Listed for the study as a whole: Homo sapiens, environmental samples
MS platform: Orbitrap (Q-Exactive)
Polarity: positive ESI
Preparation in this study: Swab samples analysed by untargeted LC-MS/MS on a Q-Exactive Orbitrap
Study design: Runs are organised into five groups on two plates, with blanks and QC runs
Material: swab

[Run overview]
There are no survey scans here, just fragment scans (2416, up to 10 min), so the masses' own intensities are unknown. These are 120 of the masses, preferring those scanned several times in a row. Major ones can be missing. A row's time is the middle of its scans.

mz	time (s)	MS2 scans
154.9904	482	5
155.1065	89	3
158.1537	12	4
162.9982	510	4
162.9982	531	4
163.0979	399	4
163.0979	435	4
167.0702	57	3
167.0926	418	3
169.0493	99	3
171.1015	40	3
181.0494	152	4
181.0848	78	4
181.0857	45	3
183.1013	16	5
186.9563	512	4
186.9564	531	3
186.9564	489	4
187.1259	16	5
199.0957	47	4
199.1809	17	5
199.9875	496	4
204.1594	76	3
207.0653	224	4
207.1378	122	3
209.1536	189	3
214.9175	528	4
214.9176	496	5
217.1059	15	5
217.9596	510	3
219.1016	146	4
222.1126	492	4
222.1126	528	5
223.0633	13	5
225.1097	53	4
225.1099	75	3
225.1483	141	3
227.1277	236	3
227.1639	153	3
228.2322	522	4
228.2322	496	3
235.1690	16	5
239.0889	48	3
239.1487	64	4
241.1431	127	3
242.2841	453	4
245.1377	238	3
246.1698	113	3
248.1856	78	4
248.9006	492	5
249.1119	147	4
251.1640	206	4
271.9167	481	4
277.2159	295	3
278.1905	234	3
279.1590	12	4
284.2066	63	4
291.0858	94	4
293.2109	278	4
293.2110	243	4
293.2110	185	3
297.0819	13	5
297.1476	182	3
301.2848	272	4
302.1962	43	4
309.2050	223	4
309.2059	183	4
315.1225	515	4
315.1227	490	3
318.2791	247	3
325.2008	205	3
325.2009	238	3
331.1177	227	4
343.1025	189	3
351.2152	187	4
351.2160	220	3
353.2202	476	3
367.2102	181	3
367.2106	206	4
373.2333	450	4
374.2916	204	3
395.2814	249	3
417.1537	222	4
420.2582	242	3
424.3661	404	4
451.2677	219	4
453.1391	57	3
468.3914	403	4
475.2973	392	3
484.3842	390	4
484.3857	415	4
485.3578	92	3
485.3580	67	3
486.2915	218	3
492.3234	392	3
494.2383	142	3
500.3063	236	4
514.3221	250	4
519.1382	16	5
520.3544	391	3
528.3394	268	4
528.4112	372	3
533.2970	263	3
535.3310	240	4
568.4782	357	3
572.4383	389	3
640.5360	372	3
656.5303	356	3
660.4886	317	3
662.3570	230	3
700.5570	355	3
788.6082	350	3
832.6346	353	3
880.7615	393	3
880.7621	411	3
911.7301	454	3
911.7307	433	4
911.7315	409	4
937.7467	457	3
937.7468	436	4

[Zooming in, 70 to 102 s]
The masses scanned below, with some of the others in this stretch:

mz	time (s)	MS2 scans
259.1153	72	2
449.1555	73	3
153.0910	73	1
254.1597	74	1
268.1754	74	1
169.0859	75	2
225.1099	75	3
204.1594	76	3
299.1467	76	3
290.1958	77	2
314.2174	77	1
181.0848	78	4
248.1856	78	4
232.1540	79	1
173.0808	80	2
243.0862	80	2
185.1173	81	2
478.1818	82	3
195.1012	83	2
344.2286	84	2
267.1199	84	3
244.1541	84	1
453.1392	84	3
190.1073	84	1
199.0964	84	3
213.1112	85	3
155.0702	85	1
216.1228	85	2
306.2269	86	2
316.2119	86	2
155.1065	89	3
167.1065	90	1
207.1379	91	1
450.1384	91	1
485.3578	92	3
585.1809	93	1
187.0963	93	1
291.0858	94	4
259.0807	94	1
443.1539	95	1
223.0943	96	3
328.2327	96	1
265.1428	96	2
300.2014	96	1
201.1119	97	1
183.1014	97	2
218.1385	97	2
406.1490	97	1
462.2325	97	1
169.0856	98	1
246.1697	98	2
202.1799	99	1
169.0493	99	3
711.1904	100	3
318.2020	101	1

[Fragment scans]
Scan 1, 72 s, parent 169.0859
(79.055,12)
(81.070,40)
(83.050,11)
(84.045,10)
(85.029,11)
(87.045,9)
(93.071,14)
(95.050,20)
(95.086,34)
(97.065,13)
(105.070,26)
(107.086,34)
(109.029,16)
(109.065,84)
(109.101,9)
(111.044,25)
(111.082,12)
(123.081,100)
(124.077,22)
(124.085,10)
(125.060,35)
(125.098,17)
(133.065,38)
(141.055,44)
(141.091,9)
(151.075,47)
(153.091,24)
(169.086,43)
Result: Ion formula C9H13O3+; adduct and structure open. (p = 1.00).
Annotated peaks: 169.086: C9H13O3+ (precursor) | 151.075: C9H11O2+ loss of H2O | 141.091: C8H13O2+ loss of CO | 141.055: C7H9O3+ loss of C2H4 | 133.065: C9H9O+ loss of 2 H2O | 125.060: C7H9O2+ loss of C2H4O | 123.081: C8H11O+ loss of CH2O2 | 111.044: C6H7O2+ loss of C3H6O | 109.065: C7H9O+ loss of C2H4O2 | 109.029: C6H5O2+ loss of C3H8O | 107.086: C8H11+ loss of CH2O3 | 105.070: C8H9+ loss of CH2O2 + H2O | 97.065: C6H9O+ loss of C3H4O2 | 95.086: C7H11+ loss of C2H2O3 | 95.050: C6H7O+ loss of C3H6O2 | 87.045: C4H7O2+ loss of C5H6O | 85.029: C4H5O2+ loss of C5H8O | 83.050: C5H7O+ loss of C4H6O2 | 81.070: C6H9+ loss of C3H4O3 | 79.055: C6H7+ loss of C3H6O3

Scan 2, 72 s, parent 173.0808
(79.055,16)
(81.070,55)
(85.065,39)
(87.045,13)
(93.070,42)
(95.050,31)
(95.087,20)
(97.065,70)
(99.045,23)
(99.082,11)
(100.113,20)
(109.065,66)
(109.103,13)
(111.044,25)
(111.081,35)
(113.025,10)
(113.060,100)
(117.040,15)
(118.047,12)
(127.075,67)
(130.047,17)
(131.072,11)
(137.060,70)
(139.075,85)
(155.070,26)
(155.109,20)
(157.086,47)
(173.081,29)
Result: Ion formula C8H13O4+; adduct and structure open. (p = 1.00).
Annotated peaks: 173.081: C8H13O4+ (precursor) | 155.070: C8H11O3+ loss of H2O | 137.060: C8H9O2+ loss of 2 H2O | 127.075: C7H11O2+ loss of CH2O2 | 113.060: C6H9O2+ loss of C2H4O2 | 111.081: C7H11O+ loss of CH2O3 | 111.044: C6H7O2+ loss of C2H6O2 | 109.065: C7H9O+ loss of CH2O2 + H2O | 99.045: C5H7O2+ loss of C3H6O2 | 97.065: C6H9O+ loss of C2H4O3 | 95.050: C6H7O+ loss of C2H6O3 | 93.070: C7H9+ loss of CH4O4 | 87.045: C4H7O2+ loss of C4H6O2 | 85.065: C5H9O+ loss of C3H4O3 | 81.070: C6H9+ loss of C2H4O4 | 79.055: C6H7+ loss of C2H6O4

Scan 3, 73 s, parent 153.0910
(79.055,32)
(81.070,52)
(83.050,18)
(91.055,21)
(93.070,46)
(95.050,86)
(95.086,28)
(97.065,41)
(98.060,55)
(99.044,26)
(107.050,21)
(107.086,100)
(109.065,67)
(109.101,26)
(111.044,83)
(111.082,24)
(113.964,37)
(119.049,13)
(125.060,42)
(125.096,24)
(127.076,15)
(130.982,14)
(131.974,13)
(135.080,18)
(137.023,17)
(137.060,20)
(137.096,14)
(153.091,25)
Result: Ion formula C9H13O2+; adduct and structure open. (p = 1.00).
Annotated peaks: 153.091: C9H13O2+ (precursor) | 137.060: C8H9O2+ loss of CH4 | 135.080: C9H11O+ loss of H2O | 127.076: C7H11O2+ loss of C2H2 | 125.096: C8H13O+ loss of CO | 125.060: C7H9O2+ loss of C2H4 | 119.049: C8H7O+ | 111.044: C6H7O2+ loss of C3H6 | 109.101: C8H13+ loss of CO2 | 109.065: C7H9O+ loss of C2H4O | 107.086: C8H11+ loss of CH2O2 | 107.050: C7H7O+ loss of C2H6O | 99.044: C5H7O2+ loss of C4H6 | 97.065: C6H9O+ loss of C3H4O | 95.086: C7H11+ loss of C2H2O2 | 95.050: C6H7O+ loss of C3H6O | 93.070: C7H9+ loss of C2H4O2 | 91.055: C7H7+ loss of C2H6O2 | 83.050: C5H7O+ loss of C4H6O | 81.070: C6H9+ loss of C3H4O2 | 79.055: C6H7+ loss of C3H6O2

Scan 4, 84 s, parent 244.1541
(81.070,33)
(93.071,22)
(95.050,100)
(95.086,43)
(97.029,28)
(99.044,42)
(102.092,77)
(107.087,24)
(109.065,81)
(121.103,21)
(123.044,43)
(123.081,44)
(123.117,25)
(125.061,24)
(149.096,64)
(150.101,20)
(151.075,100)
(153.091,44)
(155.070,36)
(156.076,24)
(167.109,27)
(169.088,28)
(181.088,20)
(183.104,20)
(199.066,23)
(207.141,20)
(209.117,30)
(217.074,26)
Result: Ion formula C12H22NO4+; adduct and structure open. (p = 0.97).
Annotated peaks: 209.117: C12H17O3+ loss of H2O + NH3 | 155.070: C8H11O3+ loss of C4H11NO | 153.091: C9H13O2+ loss of C3H9NO2 | 151.075: C9H11O2+ | 149.096: C10H13O+ | 123.117: C9H15+ | 123.081: C8H11O+ | 123.044: C7H7O2+ | 109.065: C7H9O+ | 99.044: C5H7O2+ | 97.029: C5H5O2+ | 95.086: C7H11+ | 95.050: C6H7O+ | 81.070: C6H9+

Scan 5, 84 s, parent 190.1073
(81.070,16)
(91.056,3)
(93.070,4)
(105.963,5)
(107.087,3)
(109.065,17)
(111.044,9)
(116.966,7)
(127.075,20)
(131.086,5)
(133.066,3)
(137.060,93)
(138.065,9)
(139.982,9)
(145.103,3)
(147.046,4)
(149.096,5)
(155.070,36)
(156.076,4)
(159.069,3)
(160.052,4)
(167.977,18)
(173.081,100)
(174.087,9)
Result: C8H16NO4+; most likely C8H12O4 as [M+NH4]+. No structure assigned. (p = 0.95).
Annotated peaks: 173.081: C8H13O4+ loss of NH3 | 155.070: C8H11O3+ loss of H2O + NH3 | 137.060: C8H9O2+ loss of 2 H2O + NH3 | 127.075: C7H11O2+ loss of CH5NO2 | 111.044: C6H7O2+ | 109.065: C7H9O+ | 81.070: C6H9+

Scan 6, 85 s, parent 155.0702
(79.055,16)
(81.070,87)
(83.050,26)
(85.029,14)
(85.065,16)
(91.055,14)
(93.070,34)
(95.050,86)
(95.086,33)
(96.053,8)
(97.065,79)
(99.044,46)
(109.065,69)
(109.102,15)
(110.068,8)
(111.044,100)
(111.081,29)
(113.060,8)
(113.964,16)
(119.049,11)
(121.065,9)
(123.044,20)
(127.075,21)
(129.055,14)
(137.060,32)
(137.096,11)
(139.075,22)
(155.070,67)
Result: Elutes with scan 5, and the two masses fit one molecule, C8H12O4, as [M+NH4]+ there and [M+H-H2O]+ here. That would make the ion C8H11O3+.
Annotated peaks: 155.070: C8H11O3+ (precursor) | 137.060: C8H9O2+ loss of H2O | 129.055: C6H9O3+ loss of C2H2 | 127.075: C7H11O2+ loss of CO | 123.044: C7H7O2+ loss of CH4O | 119.049: C8H7O+ loss of 2 H2O | 113.060: C6H9O2+ loss of C2H2O | 111.081: C7H11O+ loss of CO2 | 111.044: C6H7O2+ loss of C2H4O | 109.065: C7H9O+ loss of CH2O2 | 99.044: C5H7O2+ loss of C3H4O | 97.065: C6H9O+ loss of C2H2O2 | 95.050: C6H7O+ loss of C2H4O2 | 93.070: C7H9+ loss of CH2O3 | 91.055: C7H7+ loss of CH2O2 + H2O | 85.065: C5H9O+ loss of C3H2O2 | 85.029: C4H5O2+ loss of C4H6O | 83.050: C5H7O+ loss of C3H4O2 | 81.070: C6H9+ loss of C2H2O3 | 79.055: C6H7+ loss of C2H4O3

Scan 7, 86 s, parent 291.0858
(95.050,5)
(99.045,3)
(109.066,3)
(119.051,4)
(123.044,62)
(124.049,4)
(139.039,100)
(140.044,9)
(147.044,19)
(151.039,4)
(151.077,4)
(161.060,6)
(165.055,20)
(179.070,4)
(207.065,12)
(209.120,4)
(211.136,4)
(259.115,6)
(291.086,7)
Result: Putatively epicatechin (C15H14O6, [M+H]+): Oc1cc(O)c2c(c1)OC(c1ccc(O)c(O)c1)C(O)C2 The spectrum does not separate it from 3`,4,4`,5,7-Pentahydroxyflavan (Oc1cc(O)c2c(c1)OC(c1ccc(O)c(O)c1)CC2O).
Annotated peaks: 291.086: C15H15O6+ (precursor) | 207.065: C11H11O4+ loss of C4H4O2 | 179.070: C10H11O3+ | 165.055: C9H9O3+ | 161.060: C10H9O2+ | 151.039: C8H7O3+ | 147.044: C9H7O2+ | 139.039: C7H7O3+ | 123.044: C7H7O2+ | 95.050: C6H7O+

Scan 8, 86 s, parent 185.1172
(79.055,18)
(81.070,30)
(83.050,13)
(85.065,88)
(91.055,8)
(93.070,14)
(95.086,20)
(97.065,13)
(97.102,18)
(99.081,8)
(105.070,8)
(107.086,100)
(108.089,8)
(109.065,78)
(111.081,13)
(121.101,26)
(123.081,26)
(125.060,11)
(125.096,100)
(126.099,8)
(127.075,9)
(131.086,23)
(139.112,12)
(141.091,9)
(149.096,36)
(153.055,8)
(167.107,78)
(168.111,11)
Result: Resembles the [M+H]+ spectrum of 6-[(2Z)-pent-2-en-1-yl]oxan-2-one (CCC=CCC1CCCC(=O)O1, m/z 169.1223); the precursor differs by +O. Formula C10H16O3, [M+H]+. The link is tentative.
Annotated peaks: 167.107: C10H15O2+ loss of H2O | 149.096: C10H13O+ loss of 2 H2O | 141.091: C8H13O2+ loss of C2H4O | 139.112: C9H15O+ loss of CH2O2 | 127.075: C7H11O2+ loss of C3H6O | 125.096: C8H13O+ loss of C2H4O2 | 125.060: C7H9O2+ loss of C3H8O | 123.081: C8H11O+ loss of C2H6O2 | 111.081: C7H11O+ loss of C3H6O2 | 109.065: C7H9O+ loss of C3H8O2 | 107.086: C8H11+ loss of C2H6O3 | 105.070: C8H9+ | 99.081: C6H11O+ loss of C4H6O2 | 97.102: C7H13+ loss of C3H4O3 | 97.065: C6H9O+ loss of C4H8O2 | 95.086: C7H11+ loss of C3H6O3 | 93.070: C7H9+ loss of C3H8O3 | 91.055: C7H7+ | 85.065: C5H9O+ | 83.050: C5H7O+ | 81.070: C6H9+ | 79.055: C6H7+

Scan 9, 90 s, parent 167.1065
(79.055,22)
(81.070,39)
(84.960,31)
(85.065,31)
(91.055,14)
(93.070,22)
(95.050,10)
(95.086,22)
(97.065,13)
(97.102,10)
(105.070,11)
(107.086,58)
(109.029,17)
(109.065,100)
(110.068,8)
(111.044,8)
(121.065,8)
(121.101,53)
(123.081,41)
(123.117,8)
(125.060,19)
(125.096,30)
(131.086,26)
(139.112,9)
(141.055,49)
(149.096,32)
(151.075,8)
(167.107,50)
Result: Ion formula C10H15O2+; adduct and structure open. (p = 1.00).
Annotated peaks: 167.107: C10H15O2+ (precursor) | 151.075: C9H11O2+ loss of CH4 | 149.096: C10H13O+ loss of H2O | 139.112: C9H15O+ loss of CO | 131.086: C10H11+ loss of 2 H2O | 125.096: C8H13O+ loss of C2H2O | 125.060: C7H9O2+ loss of C3H6 | 123.117: C9H15+ loss of CO2 | 123.081: C8H11O+ loss of C2H4O | 121.101: C9H13+ loss of CH2O2 | 121.065: C8H9O+ loss of C2H6O | 111.044: C6H7O2+ loss of C4H8 | 109.065: C7H9O+ loss of C3H6O | 109.029: C6H5O2+ loss of C4H10 | 107.086: C8H11+ loss of C2H4O2 | 105.070: C8H9+ loss of C2H6O2 | 97.102: C7H13+ loss of C3H2O2 | 97.065: C6H9O+ loss of C4H6O | 95.086: C7H11+ loss of C3H4O2 | 95.050: C6H7O+ loss of C4H8O | 93.070: C7H9+ loss of C3H6O2 | 91.055: C7H7+ loss of C3H8O2 | 85.065: C5H9O+ loss of C5H6O | 81.070: C6H9+ loss of C4H6O2 | 79.055: C6H7+ loss of C4H8O2

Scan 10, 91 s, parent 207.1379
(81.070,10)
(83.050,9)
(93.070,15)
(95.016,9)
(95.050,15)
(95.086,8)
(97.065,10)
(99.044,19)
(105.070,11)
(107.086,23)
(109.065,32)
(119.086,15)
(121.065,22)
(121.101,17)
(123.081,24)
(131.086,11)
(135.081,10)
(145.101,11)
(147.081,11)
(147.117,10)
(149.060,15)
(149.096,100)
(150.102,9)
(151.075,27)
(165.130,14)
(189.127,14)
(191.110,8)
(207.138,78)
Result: Ion formula C13H19O2+; adduct and structure open. (p = 1.00).
Annotated peaks: 207.138: C13H19O2+ (precursor) | 189.127: C13H17O+ loss of H2O | 151.075: C9H11O2+ loss of C4H8 | 149.096: C10H13O+ loss of C3H6O | 149.060: C9H9O2+ loss of C4H10 | 147.117: C11H15+ loss of C2H4O2 | 147.081: C10H11O+ loss of C3H8O | 145.101: C11H13+ loss of C2H6O2 | 135.081: C9H11O+ loss of C4H8O | 131.086: C10H11+ loss of C3H8O2 | 123.081: C8H11O+ loss of C5H8O | 121.101: C9H13+ loss of C4H6O2 | 121.065: C8H9O+ loss of C5H10O | 119.086: C9H11+ loss of C4H8O2 | 109.065: C7H9O+ loss of C6H10O | 107.086: C8H11+ | 105.070: C8H9+ | 99.044: C5H7O2+ | 97.065: C6H9O+ | 95.086: C7H11+ | 95.050: C6H7O+ | 93.070: C7H9+ | 83.050: C5H7O+ | 81.070: C6H9+

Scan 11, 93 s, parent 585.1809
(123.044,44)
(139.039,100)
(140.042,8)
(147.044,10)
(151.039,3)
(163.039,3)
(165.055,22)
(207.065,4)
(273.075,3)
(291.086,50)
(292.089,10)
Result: Ion formula C26H33O15+; adduct and structure open. (p = 1.00). Class: Flavonoids.
Annotated peaks: 291.086: C15H15O6+ | 207.065: C11H11O4+ | 165.055: C9H9O3+ | 147.044: C9H7O2+ | 139.039: C7H7O3+ | 123.044: C7H7O2+

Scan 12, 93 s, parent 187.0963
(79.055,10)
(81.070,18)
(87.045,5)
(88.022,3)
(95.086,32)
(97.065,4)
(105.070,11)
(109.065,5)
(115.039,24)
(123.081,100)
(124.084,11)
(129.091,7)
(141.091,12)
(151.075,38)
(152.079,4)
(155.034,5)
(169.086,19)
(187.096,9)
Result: Ion formula C9H15O4+; adduct and structure open. (p = 1.00).
Annotated peaks: 187.096: C9H15O4+ (precursor) | 169.086: C9H13O3+ loss of H2O | 151.075: C9H11O2+ loss of 2 H2O | 141.091: C8H13O2+ loss of CH2O2 | 129.091: C7H13O2+ loss of C2H2O2 | 123.081: C8H11O+ loss of CH2O2 + H2O | 115.039: C5H7O3+ loss of C4H8O | 109.065: C7H9O+ loss of C2H6O3 | 105.070: C8H9+ | 97.065: C6H9O+ loss of C3H6O3 | 95.086: C7H11+ loss of C2H4O4 | 87.045: C4H7O2+ | 81.070: C6H9+ | 79.055: C6H7+

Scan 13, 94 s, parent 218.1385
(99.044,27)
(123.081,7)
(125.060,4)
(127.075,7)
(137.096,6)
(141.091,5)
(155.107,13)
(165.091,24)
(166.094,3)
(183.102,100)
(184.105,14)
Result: C10H20NO4+; most likely C10H16O4 as [M+NH4]+. No structure assigned. (p = 0.99).
Annotated peaks: 183.102: C10H15O3+ loss of H2O + NH3 | 165.091: C10H13O2+ loss of 2 H2O + NH3 | 155.107: C9H15O2+ loss of CH5NO2 | 141.091: C8H13O2+ loss of C2H7NO2 | 137.096: C9H13O+ | 127.075: C7H11O2+ loss of C3H9NO2 | 123.081: C8H11O+ | 99.044: C5H7O2+
Possible structures for C10H16O4 [M+NH4]+ (probability): 0.18 6,9-dioxo-decanoic acid, CC(=O)CCC(=O)CCCCC(=O)O | 0.82 not listed

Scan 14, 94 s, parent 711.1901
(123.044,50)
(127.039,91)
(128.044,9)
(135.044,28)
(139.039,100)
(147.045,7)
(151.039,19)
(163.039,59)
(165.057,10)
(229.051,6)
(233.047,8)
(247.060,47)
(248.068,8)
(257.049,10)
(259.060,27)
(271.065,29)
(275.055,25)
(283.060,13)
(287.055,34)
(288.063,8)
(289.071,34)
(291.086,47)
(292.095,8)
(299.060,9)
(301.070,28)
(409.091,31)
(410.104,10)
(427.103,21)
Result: C35H35O16+; most likely C35H34O16 as [M+H]+. No structure assigned. (p = 0.98). Class: Flavonoids.
Annotated peaks: 427.103: C22H19O9+ | 409.091: C22H17O8+ | 301.070: C16H13O6+ | 299.060: C9H15O11+ | 291.086: C15H15O6+ | 289.071: C15H13O6+ | 287.055: C15H11O6+ | 283.060: C16H11O5+ | 275.055: C14H11O6+ | 259.060: C14H11O5+ | 247.060: C13H11O5+ | 163.039: C9H7O3+ | 151.039: C8H7O3+ | 139.039: C7H7O3+ | 135.044: C8H7O2+ | 127.039: C6H7O3+ | 123.044: C7H7O2+
Possible structures for C35H34O16 [M+H]+ (probability): 0.16 Oc1cc(O)c2c(c1)OC(c1ccc(O)c(O)c1)C(OC1OCC(O)C(O)C1O)C2c1c(O)cc(O)c2c1OC(c1ccc(O)c(O)c1)C(O)C2 (in silico) | 0.06 Oc1cc(O)c2c(c1)OC(c1ccc(O)c(O)c1)C(O)C2c1c(OC2OCC(O)C(O)C2O)cc(O)c2c1OC(c1ccc(O)c(O)c1)C(O)C2 | 0.78 not listed

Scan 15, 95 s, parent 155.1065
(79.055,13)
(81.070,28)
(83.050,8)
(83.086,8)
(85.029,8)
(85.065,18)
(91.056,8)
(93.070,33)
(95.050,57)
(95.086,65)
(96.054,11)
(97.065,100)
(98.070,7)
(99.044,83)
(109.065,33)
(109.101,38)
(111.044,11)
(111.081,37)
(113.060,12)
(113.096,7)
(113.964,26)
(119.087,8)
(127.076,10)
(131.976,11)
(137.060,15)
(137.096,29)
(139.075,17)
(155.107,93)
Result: Ion formula C9H15O2+; adduct and structure open. (p = 1.00).
Annotated peaks: 155.107: C9H15O2+ (precursor) | 139.075: C8H11O2+ loss of CH4 | 137.096: C9H13O+ loss of H2O | 127.076: C7H11O2+ loss of C2H4 | 113.096: C7H13O+ loss of C2H2O | 113.060: C6H9O2+ loss of C3H6 | 111.081: C7H11O+ loss of C2H4O | 111.044: C6H7O2+ loss of C3H8 | 109.101: C8H13+ loss of CH2O2 | 109.065: C7H9O+ loss of C2H6O | 99.044: C5H7O2+ loss of C4H8 | 97.065: C6H9O+ loss of C3H6O | 95.086: C7H11+ loss of C2H4O2 | 95.050: C6H7O+ loss of C3H8O | 93.070: C7H9+ loss of C2H6O2 | 85.065: C5H9O+ loss of C4H6O | 85.029: C4H5O2+ loss of C5H10 | 83.086: C6H11+ loss of C3H4O2 | 83.050: C5H7O+ loss of C4H8O | 81.070: C6H9+ loss of C3H6O2 | 79.055: C6H7+ loss of C3H8O2

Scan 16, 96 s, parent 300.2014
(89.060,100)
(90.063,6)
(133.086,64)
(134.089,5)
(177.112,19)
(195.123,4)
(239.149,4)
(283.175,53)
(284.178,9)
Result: Best structure, with high confidence: Hexaethylene glycol, OCCOCCOCCOCCOCCOCCO (C12H26O7, [M+NH4]+). (p = 0.94). Class: Organooxygen compounds.
Annotated peaks: 283.175: C12H27O7+ loss of NH3 | 133.086: C6H13O3+ from *CCOCCOCCO | 89.060: C4H9O2+ from *CCOCCO
Possible structures for C12H26O7 [M+NH4]+ (probability): 0.94 Hexaethylene glycol, OCCOCCOCCOCCOCCOCCO | 0.06 not listed

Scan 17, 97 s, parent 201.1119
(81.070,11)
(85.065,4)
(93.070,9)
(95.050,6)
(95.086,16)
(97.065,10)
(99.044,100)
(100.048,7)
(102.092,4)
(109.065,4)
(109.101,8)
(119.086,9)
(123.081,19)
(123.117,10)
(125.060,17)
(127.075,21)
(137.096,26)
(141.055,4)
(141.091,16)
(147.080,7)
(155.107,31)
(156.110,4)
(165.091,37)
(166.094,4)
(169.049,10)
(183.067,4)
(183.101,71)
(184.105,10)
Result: Appears at about the same time as scan 13, and together they fit one molecule, C10H16O4, as [M+NH4]+ there and [M+H]+ here. That would make the ion C10H17O4+.
Annotated peaks: 183.101: C10H15O3+ loss of H2O | 165.091: C10H13O2+ loss of 2 H2O | 155.107: C9H15O2+ loss of CH2O2 | 147.080: C10H11O+ loss of 3 H2O | 141.091: C8H13O2+ loss of C2H4O2 | 137.096: C9H13O+ loss of CH2O2 + H2O | 127.075: C7H11O2+ loss of C3H6O2 | 125.060: C7H9O2+ loss of C3H8O2 | 123.117: C9H15+ loss of CH2O4 | 123.081: C8H11O+ loss of C2H6O3 | 119.086: C9H11+ | 109.101: C8H13+ loss of C2H4O4 | 109.065: C7H9O+ loss of C3H8O3 | 99.044: C5H7O2+ | 97.065: C6H9O+ | 95.086: C7H11+ | 95.050: C6H7O+ | 93.070: C7H9+ | 85.065: C5H9O+ | 81.070: C6H9+

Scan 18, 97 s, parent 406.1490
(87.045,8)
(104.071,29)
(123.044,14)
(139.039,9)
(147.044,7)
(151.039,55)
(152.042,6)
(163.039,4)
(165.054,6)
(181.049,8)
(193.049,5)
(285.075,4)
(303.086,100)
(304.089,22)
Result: C20H24NO8+; most likely C20H23NO8 as [M+H]+. No structure assigned. (p = 0.95). Class: Flavonoids.
Annotated peaks: 303.086: C16H15O6+ | 285.075: C16H13O5+ | 193.049: C10H9O4+ | 181.049: C9H9O4+ | 165.054: C9H9O3+ | 163.039: C9H7O3+ | 151.039: C8H7O3+ | 147.044: C9H7O2+ | 139.039: C7H7O3+ | 123.044: C7H7O2+ | 104.071: C4H10NO2+ | 87.045: C4H7O2+
Possible structures for C20H23NO8 [M+H]+ (probability): 0.20 O=C(O)CCCNCc1c(O)cc(O)c2c1OC(c1ccc(O)c(O)c1)C(O)C2 (in silico) | 0.80 not listed

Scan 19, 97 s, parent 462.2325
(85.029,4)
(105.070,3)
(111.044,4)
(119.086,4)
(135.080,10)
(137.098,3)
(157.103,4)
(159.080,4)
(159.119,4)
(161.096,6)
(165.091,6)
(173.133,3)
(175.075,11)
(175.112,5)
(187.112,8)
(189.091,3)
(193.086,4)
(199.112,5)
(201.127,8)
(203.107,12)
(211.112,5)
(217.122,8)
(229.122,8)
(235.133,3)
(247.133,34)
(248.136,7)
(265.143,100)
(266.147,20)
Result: C21H36NO10+; most likely C21H32O10 as [M+NH4]+. No structure assigned. (p = 0.99).
Annotated peaks: 265.143: C15H21O4+ | 247.133: C15H19O3+ | 229.122: C15H17O2+ | 217.122: C14H17O2+ | 211.112: C15H15O+ | 203.107: C13H15O2+ | 201.127: C14H17O+ | 199.112: C14H15O+ | 187.112: C13H15O+ | 175.112: C12H15O+ | 175.075: C11H11O2+ | 165.091: C10H13O2+ | 161.096: C11H13O+ | 159.080: C11H11O+ | 135.080: C9H11O+ | 119.086: C9H11+
Possible structures for C21H32O10 [M+NH4]+ (probability): 0.28 dihydrophaseic acid 4-O-glucoside, CC(C=CC1(O)C2(C)COC1(C)CC(OC1OC(CO)C(O)C(O)C1O)C2)=CC(=O)O | 0.05 CC1C2(OC3OC(CO)C(O)C(O)C3O)CC34CC(=O)OC3(CC(O)C4C)C1(C)CO2 | 0.67 not listed

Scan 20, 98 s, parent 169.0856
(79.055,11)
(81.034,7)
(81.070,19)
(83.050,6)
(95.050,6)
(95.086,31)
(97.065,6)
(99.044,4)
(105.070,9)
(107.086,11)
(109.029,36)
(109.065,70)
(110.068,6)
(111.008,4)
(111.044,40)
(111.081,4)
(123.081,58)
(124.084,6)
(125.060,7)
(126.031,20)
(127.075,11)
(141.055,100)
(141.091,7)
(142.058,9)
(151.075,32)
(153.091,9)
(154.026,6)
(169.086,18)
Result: Ion formula C9H13O3+; adduct and structure open. (p = 1.00).
Annotated peaks: 169.086: C9H13O3+ (precursor) | 151.075: C9H11O2+ loss of H2O | 141.091: C8H13O2+ loss of CO | 141.055: C7H9O3+ loss of C2H4 | 127.075: C7H11O2+ loss of C2H2O | 126.031: C6H6O3+• | 125.060: C7H9O2+ loss of C2H4O | 123.081: C8H11O+ loss of CH2O2 | 111.081: C7H11O+ loss of C2H2O2 | 111.044: C6H7O2+ loss of C3H6O | 111.008: C5H3O3+ loss of C4H10 | 109.065: C7H9O+ loss of C2H4O2 | 109.029: C6H5O2+ loss of C3H8O | 107.086: C8H11+ loss of CH2O3 | 105.070: C8H9+ loss of CH2O2 + H2O | 99.044: C5H7O2+ loss of C4H6O | 97.065: C6H9O+ loss of C3H4O2 | 95.086: C7H11+ loss of C2H2O3 | 95.050: C6H7O+ loss of C3H6O2 | 83.050: C5H7O+ loss of C4H6O2 | 81.070: C6H9+ loss of C3H4O3 | 81.034: C5H5O+ loss of C4H8O2 | 79.055: C6H7+ loss of C3H6O3

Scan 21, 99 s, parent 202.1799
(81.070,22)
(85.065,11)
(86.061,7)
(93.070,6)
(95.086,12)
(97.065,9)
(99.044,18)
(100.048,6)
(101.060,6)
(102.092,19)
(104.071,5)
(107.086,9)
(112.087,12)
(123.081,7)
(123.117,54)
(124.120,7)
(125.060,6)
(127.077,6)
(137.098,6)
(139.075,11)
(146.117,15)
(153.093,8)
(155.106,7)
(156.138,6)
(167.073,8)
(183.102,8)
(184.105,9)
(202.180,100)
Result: Ion formula C11H24NO2+; adduct and structure open. (p = 1.00).
Annotated peaks: 202.180: C11H24NO2+ (precursor) | 156.138: C9H18NO+ loss of C2H6O | 123.117: C9H15+ | 107.086: C8H11+ | 101.060: C5H9O2+ | 99.044: C5H7O2+ | 97.065: C6H9O+ | 95.086: C7H11+ | 93.070: C7H9+ | 85.065: C5H9O+ | 81.070: C6H9+

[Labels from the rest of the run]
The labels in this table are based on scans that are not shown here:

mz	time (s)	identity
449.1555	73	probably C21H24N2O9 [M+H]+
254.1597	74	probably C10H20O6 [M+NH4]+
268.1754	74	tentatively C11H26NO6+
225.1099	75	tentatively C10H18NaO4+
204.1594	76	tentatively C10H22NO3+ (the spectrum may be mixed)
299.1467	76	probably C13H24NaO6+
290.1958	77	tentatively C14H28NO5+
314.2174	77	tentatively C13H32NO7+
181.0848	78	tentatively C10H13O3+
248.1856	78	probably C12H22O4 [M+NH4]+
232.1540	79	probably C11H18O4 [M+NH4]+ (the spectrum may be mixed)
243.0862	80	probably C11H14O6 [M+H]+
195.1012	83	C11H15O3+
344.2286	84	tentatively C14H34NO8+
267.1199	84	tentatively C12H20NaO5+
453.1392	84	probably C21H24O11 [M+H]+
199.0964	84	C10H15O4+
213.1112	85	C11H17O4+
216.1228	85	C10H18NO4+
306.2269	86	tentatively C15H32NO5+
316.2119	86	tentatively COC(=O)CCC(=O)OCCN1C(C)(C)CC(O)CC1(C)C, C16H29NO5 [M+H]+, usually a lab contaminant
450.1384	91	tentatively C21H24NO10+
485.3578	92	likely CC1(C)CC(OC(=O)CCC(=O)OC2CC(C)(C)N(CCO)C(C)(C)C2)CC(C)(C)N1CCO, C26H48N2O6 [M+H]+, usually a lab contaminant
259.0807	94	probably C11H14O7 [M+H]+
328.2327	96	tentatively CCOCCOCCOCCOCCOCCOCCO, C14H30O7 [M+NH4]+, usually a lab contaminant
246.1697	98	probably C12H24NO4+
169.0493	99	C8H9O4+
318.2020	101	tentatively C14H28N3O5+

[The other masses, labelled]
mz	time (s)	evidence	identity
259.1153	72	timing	probably [M+Na]+ of the molecule that gives 254.1597 (C10H20O6)
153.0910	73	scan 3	C9H13O2+
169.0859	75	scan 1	C9H13O3+
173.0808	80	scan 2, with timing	probably [M+H]+ of the molecule that gives 190.1073 (C8H12O4)
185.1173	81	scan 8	probably C10H16O3 [M+H]+
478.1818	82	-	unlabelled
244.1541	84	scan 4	C12H22NO4+
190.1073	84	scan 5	probably C8H12O4 [M+NH4]+
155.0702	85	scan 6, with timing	probably [M+H-H2O]+ of the molecule that gives 190.1073 (C8H12O4)
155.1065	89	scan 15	C9H15O2+
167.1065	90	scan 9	C10H15O2+
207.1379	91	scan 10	C13H19O2+
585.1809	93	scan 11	C26H33O15+
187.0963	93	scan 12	C9H15O4+
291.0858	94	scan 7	putatively epicatechin or an isomer, C15H14O6 [M+H]+
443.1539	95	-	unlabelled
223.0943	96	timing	probably [M+Na]+ of the molecule that gives 218.1385 (C10H16O4)
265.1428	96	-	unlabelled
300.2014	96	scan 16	Hexaethylene glycol, C12H26O7 [M+NH4]+, usually a lab contaminant
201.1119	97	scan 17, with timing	probably [M+H]+ of the molecule that gives 218.1385 (C10H16O4)
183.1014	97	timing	probably [M+H-H2O]+ of the molecule that gives 218.1385 (C10H16O4)
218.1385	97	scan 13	probably C10H16O4 [M+NH4]+
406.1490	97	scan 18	probably C20H23NO8 [M+H]+
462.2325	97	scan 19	probably C21H32O10 [M+NH4]+
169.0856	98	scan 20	C9H13O3+
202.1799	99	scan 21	C11H24NO2+
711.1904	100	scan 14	probably C35H34O16 [M+H]+

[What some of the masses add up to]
- At 74 s, 2 masses probably come from one molecule, C10H20O6: 254.1597 [M+NH4]+ and 259.1153 [M+Na]+.
- At 84 s, 3 masses probably come from one molecule, C8H12O4: 190.1073 [M+NH4]+, 173.0808 [M+H]+ and 155.0702 [M+H-H2O]+.
- At 97 s, 4 masses probably come from one molecule, C10H16O4: 218.1385 [M+NH4]+, 201.1119 [M+H]+, 223.0943 [M+Na]+ and 183.1014 [M+H-H2O]+.